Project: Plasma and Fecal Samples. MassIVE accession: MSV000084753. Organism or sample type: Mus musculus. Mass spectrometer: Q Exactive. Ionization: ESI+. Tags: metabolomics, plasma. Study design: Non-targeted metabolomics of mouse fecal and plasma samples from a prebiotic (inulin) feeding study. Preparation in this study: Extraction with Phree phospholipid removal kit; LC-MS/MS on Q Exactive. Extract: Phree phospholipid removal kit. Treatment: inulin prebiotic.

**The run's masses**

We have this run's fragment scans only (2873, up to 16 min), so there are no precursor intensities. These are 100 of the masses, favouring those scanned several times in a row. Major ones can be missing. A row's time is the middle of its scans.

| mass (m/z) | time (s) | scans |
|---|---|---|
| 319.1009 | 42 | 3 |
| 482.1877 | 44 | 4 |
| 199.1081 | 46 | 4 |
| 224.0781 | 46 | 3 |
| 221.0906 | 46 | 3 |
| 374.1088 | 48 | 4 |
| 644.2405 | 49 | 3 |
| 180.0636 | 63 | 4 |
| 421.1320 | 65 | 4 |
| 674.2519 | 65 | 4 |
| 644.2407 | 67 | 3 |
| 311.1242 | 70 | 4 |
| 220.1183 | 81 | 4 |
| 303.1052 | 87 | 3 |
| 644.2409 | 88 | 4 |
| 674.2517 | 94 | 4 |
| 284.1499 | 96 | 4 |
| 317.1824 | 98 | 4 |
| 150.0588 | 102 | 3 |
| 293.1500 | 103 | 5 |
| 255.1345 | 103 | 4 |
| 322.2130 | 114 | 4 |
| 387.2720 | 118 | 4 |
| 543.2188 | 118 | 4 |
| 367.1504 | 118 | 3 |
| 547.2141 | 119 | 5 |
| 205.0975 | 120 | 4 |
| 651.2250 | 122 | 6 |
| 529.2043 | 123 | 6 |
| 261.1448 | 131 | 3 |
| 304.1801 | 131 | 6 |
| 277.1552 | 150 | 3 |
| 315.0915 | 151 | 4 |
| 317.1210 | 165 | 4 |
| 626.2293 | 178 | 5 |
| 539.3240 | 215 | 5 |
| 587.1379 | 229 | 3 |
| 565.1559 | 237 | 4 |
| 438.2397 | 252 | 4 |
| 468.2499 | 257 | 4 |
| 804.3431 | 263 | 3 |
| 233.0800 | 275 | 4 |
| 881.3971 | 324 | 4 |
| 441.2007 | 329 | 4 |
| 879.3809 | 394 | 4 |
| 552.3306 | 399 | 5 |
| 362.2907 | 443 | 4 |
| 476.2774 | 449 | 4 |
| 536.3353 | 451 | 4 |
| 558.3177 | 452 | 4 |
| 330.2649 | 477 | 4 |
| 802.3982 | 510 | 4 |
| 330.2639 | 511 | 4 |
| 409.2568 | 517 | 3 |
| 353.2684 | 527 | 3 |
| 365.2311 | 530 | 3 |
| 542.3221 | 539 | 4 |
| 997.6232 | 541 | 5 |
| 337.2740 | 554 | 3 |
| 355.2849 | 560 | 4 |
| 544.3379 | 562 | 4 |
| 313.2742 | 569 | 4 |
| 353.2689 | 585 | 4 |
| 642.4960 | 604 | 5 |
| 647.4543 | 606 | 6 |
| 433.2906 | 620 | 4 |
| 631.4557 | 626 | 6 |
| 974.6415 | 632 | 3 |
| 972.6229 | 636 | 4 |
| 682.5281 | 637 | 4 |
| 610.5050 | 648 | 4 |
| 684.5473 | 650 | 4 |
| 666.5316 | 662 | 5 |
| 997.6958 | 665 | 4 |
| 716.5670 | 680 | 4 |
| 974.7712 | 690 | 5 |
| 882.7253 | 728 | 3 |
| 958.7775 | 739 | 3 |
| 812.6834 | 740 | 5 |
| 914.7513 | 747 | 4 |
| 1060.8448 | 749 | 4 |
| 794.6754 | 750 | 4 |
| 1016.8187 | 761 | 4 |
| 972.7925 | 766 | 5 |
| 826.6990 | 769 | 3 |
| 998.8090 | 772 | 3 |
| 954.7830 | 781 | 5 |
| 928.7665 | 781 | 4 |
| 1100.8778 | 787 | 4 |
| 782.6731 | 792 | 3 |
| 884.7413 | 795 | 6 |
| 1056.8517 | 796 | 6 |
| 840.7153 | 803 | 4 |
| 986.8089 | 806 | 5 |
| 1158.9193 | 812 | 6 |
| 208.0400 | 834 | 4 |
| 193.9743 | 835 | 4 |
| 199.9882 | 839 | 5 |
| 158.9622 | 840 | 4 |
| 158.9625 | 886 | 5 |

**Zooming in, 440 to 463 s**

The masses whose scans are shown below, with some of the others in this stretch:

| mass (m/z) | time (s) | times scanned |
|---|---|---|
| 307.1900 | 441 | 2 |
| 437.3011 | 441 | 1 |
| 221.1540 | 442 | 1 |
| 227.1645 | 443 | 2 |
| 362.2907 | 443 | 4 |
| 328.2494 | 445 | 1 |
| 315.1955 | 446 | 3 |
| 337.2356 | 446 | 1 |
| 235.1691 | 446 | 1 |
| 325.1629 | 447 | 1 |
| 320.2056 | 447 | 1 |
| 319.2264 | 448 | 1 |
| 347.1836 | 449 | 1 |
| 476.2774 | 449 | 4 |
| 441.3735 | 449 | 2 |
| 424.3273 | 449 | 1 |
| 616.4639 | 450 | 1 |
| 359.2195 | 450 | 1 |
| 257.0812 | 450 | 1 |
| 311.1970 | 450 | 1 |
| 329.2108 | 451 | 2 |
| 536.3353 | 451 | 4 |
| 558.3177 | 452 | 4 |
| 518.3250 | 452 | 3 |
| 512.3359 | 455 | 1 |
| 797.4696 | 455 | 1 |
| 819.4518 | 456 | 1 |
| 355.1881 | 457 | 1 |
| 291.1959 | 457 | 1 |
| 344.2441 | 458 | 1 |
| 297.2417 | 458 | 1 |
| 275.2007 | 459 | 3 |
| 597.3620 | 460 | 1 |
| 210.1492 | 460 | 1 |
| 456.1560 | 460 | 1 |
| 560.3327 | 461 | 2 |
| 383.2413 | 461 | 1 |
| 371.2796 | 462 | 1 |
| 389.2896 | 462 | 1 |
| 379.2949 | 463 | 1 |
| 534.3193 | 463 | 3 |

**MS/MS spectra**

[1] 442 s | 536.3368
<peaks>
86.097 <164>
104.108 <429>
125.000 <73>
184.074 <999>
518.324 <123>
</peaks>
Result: A weak lead: LPC 18:2;O, C26H50NO8P, [M+H]+. Estimated probability 0.95.
Peak formulas, by exact mass:
- 86.097 = C5H12N+
- 104.108 = C5H14NO+
- 125.000 = C2H6O4P+
- 184.074 = C5H15NO4P+
- 518.324 = C26H49NO7P+ loss of H2O

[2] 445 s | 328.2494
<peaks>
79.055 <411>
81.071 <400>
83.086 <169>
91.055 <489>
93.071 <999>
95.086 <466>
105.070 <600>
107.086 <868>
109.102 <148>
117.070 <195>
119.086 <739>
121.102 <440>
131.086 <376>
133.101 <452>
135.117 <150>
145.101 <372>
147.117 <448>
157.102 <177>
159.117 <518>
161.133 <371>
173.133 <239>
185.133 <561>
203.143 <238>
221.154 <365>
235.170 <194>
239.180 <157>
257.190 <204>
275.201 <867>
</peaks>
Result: C18H34NO4+; most likely C18H30O4 as [M+NH4]+. No structure assigned. Estimated probability 0.94.
Peak formulas, by exact mass:
- 79.055 = C6H7+
- 81.071 = C6H9+
- 83.086 = C6H11+
- 91.055 = C7H7+
- 93.071 = C7H9+
- 95.086 = C7H11+
- 105.070 = C8H9+
- 107.086 = C8H11+
- 109.102 = C8H13+
- 117.070 = C9H9+
- 119.086 = C9H11+
- 121.102 = C9H13+
- 131.086 = C10H11+
- 133.101 = C10H13+
- 135.117 = C10H15+
- 145.101 = C11H13+
- 147.117 = C11H15+
- 157.102 = C12H13+
- 159.117 = C12H15+
- 161.133 = C12H17+
- 173.133 = C13H17+
- 235.170 = C15H23O2+
- 239.180 = C18H23+
- 257.190 = C18H25O+
- 275.201 = C18H27O2+ loss of 2 H2O + NH3

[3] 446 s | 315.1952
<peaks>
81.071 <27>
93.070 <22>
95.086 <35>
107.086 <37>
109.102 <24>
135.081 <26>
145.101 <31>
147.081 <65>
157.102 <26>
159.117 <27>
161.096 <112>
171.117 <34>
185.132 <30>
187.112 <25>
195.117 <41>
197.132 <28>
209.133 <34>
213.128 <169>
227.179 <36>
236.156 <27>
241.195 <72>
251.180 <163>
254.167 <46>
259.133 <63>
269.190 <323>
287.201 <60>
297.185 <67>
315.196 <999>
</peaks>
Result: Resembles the [M+H-H2O]+ spectrum of 7-hydroxy-1,4a-dimethyl-9-oxo-7-propan-2-yl-2,3,4,4b,5,6,10,10a-octahydrophenanthrene-1-carboxylic acid (CC(C)C1(O)C=C2C(=O)CC3C(C)(C(=O)O)CCCC3(C)C2CC1, m/z 317.2111); the precursor differs by -H2. 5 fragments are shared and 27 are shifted. Ion formula C20H27O3+. The formula is firmer than the structure.
Peak formulas, by exact mass:
- 81.071 = C6H9+
- 93.070 = C7H9+
- 95.086 = C7H11+
- 107.086 = C8H11+
- 109.102 = C8H13+
- 145.101 = C11H13+
- 147.081 = C10H11O+
- 157.102 = C12H13+
- 159.117 = C12H15+
- 161.096 = C11H13O+
- 171.117 = C13H15+
- 185.132 = C14H17+
- 187.112 = C13H15O+
- 195.117 = C15H15+
- 197.132 = C15H17+
- 209.133 = C16H17+
- 213.128 = C15H17O+
- 227.179 = C17H23+ loss of C3H4O3
- 241.195 = C18H25+ loss of C2H2O3
- 251.180 = C19H23+ loss of CH2O2 + H2O
- 259.133 = C16H19O3+ loss of C4H8
- 269.190 = C19H25O+ loss of CH2O2
- 297.185 = C20H25O2+ loss of H2O
- 315.196 = C20H27O3+ (precursor)

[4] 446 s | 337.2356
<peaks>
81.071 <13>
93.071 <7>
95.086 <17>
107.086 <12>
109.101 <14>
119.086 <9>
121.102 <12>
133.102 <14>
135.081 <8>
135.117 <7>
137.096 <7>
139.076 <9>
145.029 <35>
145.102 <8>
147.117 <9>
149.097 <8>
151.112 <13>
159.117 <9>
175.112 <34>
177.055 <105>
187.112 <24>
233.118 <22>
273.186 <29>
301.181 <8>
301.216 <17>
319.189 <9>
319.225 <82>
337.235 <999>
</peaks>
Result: Best ion formula, uncertain: C18H34NaO4+.

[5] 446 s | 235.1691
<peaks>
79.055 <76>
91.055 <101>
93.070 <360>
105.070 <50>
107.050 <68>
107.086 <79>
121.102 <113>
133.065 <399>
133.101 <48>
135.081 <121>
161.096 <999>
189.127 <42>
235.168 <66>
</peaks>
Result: The ion is C15H23O2+. Estimated probability 1.00.
Peak formulas, by exact mass:
- 79.055 = C6H7+
- 91.055 = C7H7+
- 93.070 = C7H9+
- 105.070 = C8H9+
- 107.050 = C7H7O+
- 107.086 = C8H11+
- 121.102 = C9H13+
- 133.065 = C9H9O+
- 133.101 = C10H13+
- 135.081 = C9H11O+
- 161.096 = C11H13O+ loss of C4H10O
- 189.127 = C13H17O+ loss of C2H6O
- 235.168 = C15H23O2+ (precursor)

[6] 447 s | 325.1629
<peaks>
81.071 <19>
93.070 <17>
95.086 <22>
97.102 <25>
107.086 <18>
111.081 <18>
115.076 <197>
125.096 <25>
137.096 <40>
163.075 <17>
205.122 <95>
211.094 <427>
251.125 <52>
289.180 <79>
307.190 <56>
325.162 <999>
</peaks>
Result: Best ion formula, uncertain: C15H26NaO6+. Estimated probability 0.55.
Peak formulas, by exact mass:
- 81.071 = C6H9+
- 93.070 = C7H9+
- 95.086 = C7H11+
- 97.102 = C7H13+
- 107.086 = C8H11+
- 111.081 = C7H11O+
- 115.076 = C6H11O2+
- 125.096 = C8H13O+
- 137.096 = C9H13O+
- 163.075 = C10H11O2+
- 205.122 = C13H17O2+
- 211.094 = C9H16NaO4+
- 251.125 = C12H20NaO4+ loss of C3H6O2
- 325.162 = C15H26NaO6+ (precursor)

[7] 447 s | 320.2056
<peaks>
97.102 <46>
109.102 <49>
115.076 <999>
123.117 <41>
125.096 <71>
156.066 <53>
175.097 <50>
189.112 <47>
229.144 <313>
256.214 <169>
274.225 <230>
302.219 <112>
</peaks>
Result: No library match. No confident formula. Losses from the precursor: C3H9NO2 to 229.144. Small ions: 125.096 C8H13O+, 115.076 C6H11O2+.

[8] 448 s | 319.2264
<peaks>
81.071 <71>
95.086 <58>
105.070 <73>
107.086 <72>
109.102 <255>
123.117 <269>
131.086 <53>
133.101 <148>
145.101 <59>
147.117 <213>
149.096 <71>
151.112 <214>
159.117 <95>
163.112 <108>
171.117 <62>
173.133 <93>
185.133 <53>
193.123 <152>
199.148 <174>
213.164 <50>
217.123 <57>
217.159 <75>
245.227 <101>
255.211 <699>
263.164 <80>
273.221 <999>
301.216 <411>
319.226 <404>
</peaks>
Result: The ion is C20H31O3+. Estimated probability 1.00. Likely class: Prenol lipids.
Peak formulas, by exact mass:
- 81.071 = C6H9+
- 95.086 = C7H11+
- 105.070 = C8H9+
- 107.086 = C8H11+
- 109.102 = C8H13+
- 123.117 = C9H15+
- 131.086 = C10H11+
- 133.101 = C10H13+
- 145.101 = C11H13+
- 147.117 = C11H15+
- 149.096 = C10H13O+
- 151.112 = C10H15O+
- 159.117 = C12H15+
- 163.112 = C11H15O+
- 171.117 = C13H15+
- 173.133 = C13H17+
- 185.133 = C14H17+
- 193.123 = C12H17O2+
- 199.148 = C15H19+
- 213.164 = C16H21+
- 217.123 = C14H17O2+
- 217.159 = C15H21O+
- 245.227 = C18H29+ loss of C2H2O3
- 255.211 = C19H27+ loss of CH2O2 + H2O
- 263.164 = C16H23O3+ loss of C4H8
- 273.221 = C19H29O+ loss of CH2O2
- 301.216 = C20H29O2+ loss of H2O
- 319.226 = C20H31O3+ (precursor)

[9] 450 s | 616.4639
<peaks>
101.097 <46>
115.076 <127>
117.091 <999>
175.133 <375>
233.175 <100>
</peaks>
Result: [M+NH4]+ of C30H62O11: PPG (10), CC(O)COC(C)COC(C)COC(C)COC(C)COC(C)COC(C)COC(C)COC(C)COC(C)CO, or an isomer much like it. Estimated probability 0.95. Likely class: Organooxygen compounds.
Peak formulas, by exact mass:
- 101.097 = C6H13O+
- 115.076 = C6H11O2+
- 117.091 = C6H13O2+
- 175.133 = C9H19O3+
- 233.175 = C12H25O4+
Ranked candidates for C30H62O11 [M+NH4]+:
- PPG (10), CC(O)COC(C)COC(C)COC(C)COC(C)COC(C)COC(C)COC(C)COC(C)COC(C)CO, p=48%
- CC(O)COC(C)COC(C)COC(C)COC(C)COCC(C)OCC(C)OCC(C)OCC(C)OCC(C)O, p=10%
- none of these, p=42%

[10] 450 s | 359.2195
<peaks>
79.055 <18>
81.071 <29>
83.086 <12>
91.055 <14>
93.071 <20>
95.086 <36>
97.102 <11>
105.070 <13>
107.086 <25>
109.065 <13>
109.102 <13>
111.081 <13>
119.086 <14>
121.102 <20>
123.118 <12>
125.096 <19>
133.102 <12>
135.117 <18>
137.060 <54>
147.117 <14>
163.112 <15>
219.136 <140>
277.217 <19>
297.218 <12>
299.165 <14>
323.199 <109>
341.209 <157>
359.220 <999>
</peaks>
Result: C20H32NaO4+; most likely C20H32O4 as [M+Na]+. No structure assigned. Estimated probability 1.00.
Peak formulas, by exact mass:
- 79.055 = C6H7+
- 81.071 = C6H9+
- 83.086 = C6H11+
- 91.055 = C7H7+
- 93.071 = C7H9+
- 95.086 = C7H11+
- 97.102 = C7H13+
- 105.070 = C8H9+
- 107.086 = C8H11+
- 109.065 = C7H9O+
- 109.102 = C8H13+
- 111.081 = C7H11O+
- 119.086 = C9H11+
- 121.102 = C9H13+
- 123.118 = C9H15+
- 125.096 = C8H13O+
- 133.102 = C10H13+
- 135.117 = C10H15+
- 137.060 = C8H9O2+
- 147.117 = C11H15+
- 163.112 = C11H15O+
- 219.136 = C12H20NaO2+
- 277.217 = C18H29O2+ loss of C2H3NaO2
- 297.218 = C19H30NaO+ loss of CH2O3
- 341.209 = C20H30NaO3+ loss of H2O
- 359.220 = C20H32NaO4+ (precursor)
Ranked candidates for C20H32O4 [M+Na]+:
- Prostaglandin A1, CCCCCC(O)C=CC1C=CC(=O)C1CCCCCCC(=O)O, p=26%
- CC(C)=CCCC(=CCCC(C)=CCCC(=CCO)CO)C(=O)O, p=4%
- none of these, p=70%

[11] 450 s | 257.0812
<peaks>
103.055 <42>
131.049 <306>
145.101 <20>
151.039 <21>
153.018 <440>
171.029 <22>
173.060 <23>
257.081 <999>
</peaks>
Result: Level 2: Pinocembrin | C15H12O4 | [M+H]+ | O=C1CC(c2ccccc2)Oc2cc(O)cc(O)c21. Class: Phenylpropanoids and polyketides > Flavonoids.
Peak formulas, by exact mass:
- 103.055 = C8H7+
- 131.049 = C9H7O+
- 151.039 = C8H7O3+
- 153.018 = C7H5O4+
- 173.060 = C11H9O2+ loss of C4H4O2
- 257.081 = C15H13O4+ (precursor)

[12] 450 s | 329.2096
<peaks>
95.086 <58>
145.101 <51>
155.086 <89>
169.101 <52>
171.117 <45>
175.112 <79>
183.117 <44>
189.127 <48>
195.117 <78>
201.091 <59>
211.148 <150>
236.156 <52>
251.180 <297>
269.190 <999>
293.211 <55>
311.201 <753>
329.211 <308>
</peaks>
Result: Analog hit: 9-hydroxy-7-(2-hydroxypropan-2-yl)-1,4a-dimethyl-2,3,4,9,10,10a-hexahydrophenanthrene-1-carboxylic acid | CC(C)(O)c1ccc2c(c1)C(O)CC1C(C)(C(=O)O)CCCC21C | [M+H-H2O]+ | delta +14.0157 | +CH2. 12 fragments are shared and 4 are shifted. Ion formula C21H29O3+. Likely change: one more CH2 (methylated form or homolog). The formula is firmer than the structure.
Peak formulas, by exact mass:
- 95.086 = C7H11+
- 145.101 = C11H13+
- 155.086 = C12H11+
- 169.101 = C13H13+
- 171.117 = C13H15+
- 175.112 = C12H15O+
- 183.117 = C14H15+
- 189.127 = C13H17O+
- 195.117 = C15H15+
- 211.148 = C16H19+
- 251.180 = C19H23+ loss of C2H6O3
- 269.190 = C19H25O+ loss of C2H4O2
- 311.201 = C21H27O2+ loss of H2O
- 329.211 = C21H29O3+ (precursor)

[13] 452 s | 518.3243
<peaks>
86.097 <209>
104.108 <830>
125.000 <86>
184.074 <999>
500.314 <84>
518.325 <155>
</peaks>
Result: Comes out with scan 1, and the two masses fit one molecule, C26H50NO8P, as [M+H]+ there and [M+H-H2O]+ here. Going by this scan only: lysophosphatidylcholine; LPC 18:3; C26H48NO7P; [M+H]+.
Peak formulas, by exact mass:
- 86.097 = C5H12N+
- 104.108 = C5H14NO+
- 125.000 = C2H6O4P+
- 184.074 = C5H15NO4P+
- 500.314 = C26H47NO6P+ loss of H2O
- 518.325 = C26H49NO7P+ (precursor)

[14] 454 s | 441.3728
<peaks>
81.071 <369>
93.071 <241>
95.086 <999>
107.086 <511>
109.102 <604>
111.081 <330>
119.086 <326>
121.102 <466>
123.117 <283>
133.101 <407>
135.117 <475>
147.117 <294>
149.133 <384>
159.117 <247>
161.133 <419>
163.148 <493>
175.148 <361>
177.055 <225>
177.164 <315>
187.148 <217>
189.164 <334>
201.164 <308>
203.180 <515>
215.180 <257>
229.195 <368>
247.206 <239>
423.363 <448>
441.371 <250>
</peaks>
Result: The ion is C30H49O2+. Estimated probability 1.00. Likely class: Prenol lipids.
Peak formulas, by exact mass:
- 81.071 = C6H9+
- 93.071 = C7H9+
- 95.086 = C7H11+
- 107.086 = C8H11+
- 109.102 = C8H13+
- 111.081 = C7H11O+
- 119.086 = C9H11+
- 121.102 = C9H13+
- 123.117 = C9H15+
- 133.101 = C10H13+
- 135.117 = C10H15+
- 147.117 = C11H15+
- 149.133 = C11H17+
- 159.117 = C12H15+
- 161.133 = C12H17+
- 163.148 = C12H19+
- 175.148 = C13H19+
- 177.164 = C13H21+
- 187.148 = C14H19+
- 189.164 = C14H21+
- 201.164 = C15H21+
- 203.180 = C15H23+
- 215.180 = C16H23+
- 229.195 = C17H25+
- 247.206 = C17H27O+
- 423.363 = C30H47O+ loss of H2O
- 441.371 = C30H49O2+ (precursor)

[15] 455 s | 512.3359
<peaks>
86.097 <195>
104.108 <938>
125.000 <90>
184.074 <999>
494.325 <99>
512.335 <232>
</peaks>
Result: A weak lead: LPC 16:0;O, C24H50NO8P, [M+H]+. Estimated probability 0.99.
Peak formulas, by exact mass:
- 86.097 = C5H12N+
- 104.108 = C5H14NO+
- 125.000 = C2H6O4P+
- 184.074 = C5H15NO4P+
- 494.325 = C24H49NO7P+ loss of H2O
- 512.335 = C24H51NO8P+ (precursor)

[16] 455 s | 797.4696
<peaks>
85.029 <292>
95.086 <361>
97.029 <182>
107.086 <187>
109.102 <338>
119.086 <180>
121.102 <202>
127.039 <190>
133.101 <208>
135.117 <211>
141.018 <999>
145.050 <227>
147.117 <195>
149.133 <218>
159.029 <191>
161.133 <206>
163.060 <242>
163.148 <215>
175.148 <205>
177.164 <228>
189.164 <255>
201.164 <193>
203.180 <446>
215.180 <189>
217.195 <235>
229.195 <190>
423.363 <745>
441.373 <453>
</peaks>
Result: Tentatively Soyasaponin III, CC1(C)CC(O)C2(C)CCC3(C)C(=CCC4C5(C)CCC(OC6OC(C(=O)O)C(O)C(O)C6OC6OC(CO)C(O)C(O)C6O)C(C)(CO)C5CCC43C)C2C1 or a related isomer (C42H68O14, [M+H]+). Estimated probability 0.52.
Peak formulas, by exact mass:
- 85.029 = C4H5O2+
- 95.086 = C7H11+
- 97.029 = C5H5O2+
- 107.086 = C8H11+
- 109.102 = C8H13+
- 119.086 = C9H11+
- 121.102 = C9H13+
- 127.039 = C6H7O3+
- 133.101 = C10H13+
- 135.117 = C10H15+
- 141.018 = C6H5O4+
- 145.050 = C6H9O4+
- 147.117 = C11H15+
- 149.133 = C11H17+
- 159.029 = C6H7O5+
- 161.133 = C12H17+
- 163.060 = C6H11O5+
- 163.148 = C12H19+
- 175.148 = C13H19+
- 177.164 = C13H21+
- 189.164 = C14H21+
- 201.164 = C15H21+
- 203.180 = C15H23+
- 215.180 = C16H23+
- 217.195 = C16H25+
- 229.195 = C17H25+
- 423.363 = C30H47O+
- 441.373 = C30H49O2+
Ranked candidates for C42H68O14 [M+H]+:
- Soyasaponin III, CC1(C)CC(O)C2(C)CCC3(C)C(=CCC4C5(C)CCC(OC6OC(C(=O)O)C(O)C(O)C6OC6OC(CO)C(O)C(O)C6O)C(C)(CO)C5CCC43C)C2C1, p=29%
- none of these, p=71%

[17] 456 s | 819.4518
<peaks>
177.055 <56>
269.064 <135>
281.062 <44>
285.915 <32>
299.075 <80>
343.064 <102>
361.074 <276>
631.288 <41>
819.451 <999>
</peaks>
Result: Comes out with scan 16, and together they fit one molecule, C42H68O14, as [M+H]+ there and [M+Na]+ here. So this ion is probably C42H68NaO14+.
Peak formulas, by exact mass:
- 177.055 = C10H9O3+
- 269.064 = C10H14NaO7+
- 299.075 = C11H16NaO8+
- 343.064 = C12H16NaO10+
- 361.074 = C12H18NaO11+
- 819.451 = C42H68NaO14+ (precursor)
Ranked candidates for C42H68O14 [M+Na]+:
- Soyasaponin III, CC1(C)CC(O)C2(C)CCC3(C)C(=CCC4C5(C)CCC(OC6OC(C(=O)O)C(O)C(O)C6OC6OC(CO)C(O)C(O)C6O)C(C)(CO)C5CCC43C)C2C1, p=47%
- CC1(C)CCC2(CO)C(O)CC3(C)C(=CCC4C5(C)CCC(OC6OC(C(=O)O)C(O)C(O)C6OC6OC(CO)C(O)C(O)C6O)C(C)(C)C5CCC43C)C2C1, p=5%
- CC1(C)CCC2(C(=O)O)CCC3(C)C(CCC4C5(C)CCCC(C)(OC6OC(C(=O)O)C(O)C(O)C6OC6OC(CO)C(O)C(O)C6O)C5CCC43C)C2(C)C1, p=4%
- none of these, p=44%

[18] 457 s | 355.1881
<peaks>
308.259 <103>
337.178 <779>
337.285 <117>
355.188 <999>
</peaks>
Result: C20H28NaO4+; most likely C20H28O4 as [M+Na]+. No structure assigned. Estimated probability 0.93.
Peak formulas, by exact mass:
- 337.178 = C20H26NaO3+ loss of H2O
- 355.188 = C20H28NaO4+ (precursor)

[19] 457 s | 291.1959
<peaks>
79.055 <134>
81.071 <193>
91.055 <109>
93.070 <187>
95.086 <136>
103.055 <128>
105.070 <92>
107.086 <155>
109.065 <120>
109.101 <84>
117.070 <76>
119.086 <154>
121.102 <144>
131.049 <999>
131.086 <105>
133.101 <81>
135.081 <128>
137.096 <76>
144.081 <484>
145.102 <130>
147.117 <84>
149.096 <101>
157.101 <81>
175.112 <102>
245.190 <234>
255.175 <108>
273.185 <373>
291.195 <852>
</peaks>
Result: The ion is C18H27O3+. Estimated probability 1.00.
Peak formulas, by exact mass:
- 79.055 = C6H7+
- 81.071 = C6H9+
- 91.055 = C7H7+
- 93.070 = C7H9+
- 95.086 = C7H11+
- 103.055 = C8H7+
- 105.070 = C8H9+
- 107.086 = C8H11+
- 109.065 = C7H9O+
- 109.101 = C8H13+
- 117.070 = C9H9+
- 119.086 = C9H11+
- 121.102 = C9H13+
- 131.049 = C9H7O+
- 131.086 = C10H11+
- 133.101 = C10H13+
- 135.081 = C9H11O+
- 137.096 = C9H13O+
- 145.102 = C11H13+
- 147.117 = C11H15+
- 149.096 = C10H13O+
- 157.101 = C12H13+
- 175.112 = C12H15O+
- 245.190 = C17H25O+ loss of CH2O2
- 255.175 = C18H23O+ loss of 2 H2O
- 273.185 = C18H25O2+ loss of H2O
- 291.195 = C18H27O3+ (precursor)

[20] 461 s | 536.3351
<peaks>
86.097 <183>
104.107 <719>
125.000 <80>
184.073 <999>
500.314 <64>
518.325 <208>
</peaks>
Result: A weak lead: LPC 18:2;O, C26H50NO8P, [M+H]+. Estimated probability 0.95.
Peak formulas, by exact mass:
- 86.097 = C5H12N+
- 104.107 = C5H14NO+
- 125.000 = C2H6O4P+
- 184.073 = C5H15NO4P+
- 500.314 = C26H47NO6P+ loss of 2 H2O
- 518.325 = C26H49NO7P+ loss of H2O

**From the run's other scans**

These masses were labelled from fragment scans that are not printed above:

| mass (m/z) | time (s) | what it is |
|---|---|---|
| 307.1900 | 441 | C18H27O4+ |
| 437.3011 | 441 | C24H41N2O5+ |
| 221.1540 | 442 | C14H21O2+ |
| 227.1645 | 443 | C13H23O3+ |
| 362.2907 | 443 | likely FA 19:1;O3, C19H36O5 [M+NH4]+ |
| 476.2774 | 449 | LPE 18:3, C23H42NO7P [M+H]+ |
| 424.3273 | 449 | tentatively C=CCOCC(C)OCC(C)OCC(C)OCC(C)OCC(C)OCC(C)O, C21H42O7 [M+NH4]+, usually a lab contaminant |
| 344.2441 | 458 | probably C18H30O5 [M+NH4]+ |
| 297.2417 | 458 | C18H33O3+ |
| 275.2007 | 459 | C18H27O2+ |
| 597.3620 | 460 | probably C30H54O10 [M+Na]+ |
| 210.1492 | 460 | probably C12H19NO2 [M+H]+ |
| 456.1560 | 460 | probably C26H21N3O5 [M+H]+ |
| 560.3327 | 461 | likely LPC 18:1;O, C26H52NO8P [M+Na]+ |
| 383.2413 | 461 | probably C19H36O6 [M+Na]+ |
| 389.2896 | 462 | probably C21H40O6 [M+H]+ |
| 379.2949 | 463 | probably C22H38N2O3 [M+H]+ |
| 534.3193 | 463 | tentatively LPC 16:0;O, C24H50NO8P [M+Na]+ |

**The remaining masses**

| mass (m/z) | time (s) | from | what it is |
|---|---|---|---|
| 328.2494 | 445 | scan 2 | probably C18H30O4 [M+NH4]+ |
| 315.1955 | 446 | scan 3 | C20H27O3+ |
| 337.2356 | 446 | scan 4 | tentatively C18H34NaO4+ |
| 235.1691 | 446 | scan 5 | C15H23O2+ |
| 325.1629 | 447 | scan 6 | tentatively C15H26NaO6+ |
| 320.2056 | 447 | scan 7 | unlabelled |
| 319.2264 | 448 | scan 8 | C20H31O3+ |
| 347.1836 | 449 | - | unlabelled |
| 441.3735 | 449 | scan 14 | C30H49O2+ |
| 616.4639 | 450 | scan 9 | PPG (10) or an isomer, C30H62O11 [M+NH4]+, usually a lab contaminant |
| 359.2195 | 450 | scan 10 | probably C20H32O4 [M+Na]+ |
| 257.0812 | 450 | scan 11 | putatively Pinocembrin, C15H12O4 [M+H]+ |
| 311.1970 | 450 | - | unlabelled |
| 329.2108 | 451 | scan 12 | C21H29O3+ |
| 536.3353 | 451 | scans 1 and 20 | tentatively LPC 18:2;O, C26H50NO8P [M+H]+ |
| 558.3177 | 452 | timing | probably [M+Na]+ of the molecule that gives 536.3353 (tentatively LPC 18:2;O) |
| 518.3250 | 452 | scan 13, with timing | LPC 18:3, C26H48NO7P [M+H]+, though it may just be [M+H-H2O]+ of the molecule that gives 536.3353 (tentatively LPC 18:2;O) |
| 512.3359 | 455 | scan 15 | tentatively LPC 16:0;O, C24H50NO8P [M+H]+ |
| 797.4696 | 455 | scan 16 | tentatively Soyasaponin III or an isomer, C42H68O14 [M+H]+ |
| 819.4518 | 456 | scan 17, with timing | probably [M+Na]+ of the molecule that gives 797.4696 (tentatively Soyasaponin III or an isomer) |
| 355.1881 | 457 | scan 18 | probably C20H28O4 [M+Na]+ |
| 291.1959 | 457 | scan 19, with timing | probably [M+H-2H2O]+ of the molecule that gives 344.2441 (C18H30O5) |
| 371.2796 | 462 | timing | probably [M+H-H2O]+ of the molecule that gives 389.2896 (C21H40O6) |

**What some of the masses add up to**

- At 451 s, 2 masses probably come from one molecule, tentatively LPC 18:2;O (C26H50NO8P): 536.3353 [M+H]+ and 558.3177 [M+Na]+.
- At 455 s, 2 masses probably come from one molecule, tentatively Soyasaponin III or an isomer (C42H68O14): 797.4696 [M+H]+ and 819.4518 [M+Na]+.
- At 458 s, 2 masses probably come from one molecule, C18H30O5: 344.2441 [M+NH4]+ and 291.1959 [M+H-2H2O]+.
- At 462 s, 2 masses probably come from one molecule, C21H40O6: 389.2896 [M+H]+ and 371.2796 [M+H-H2O]+.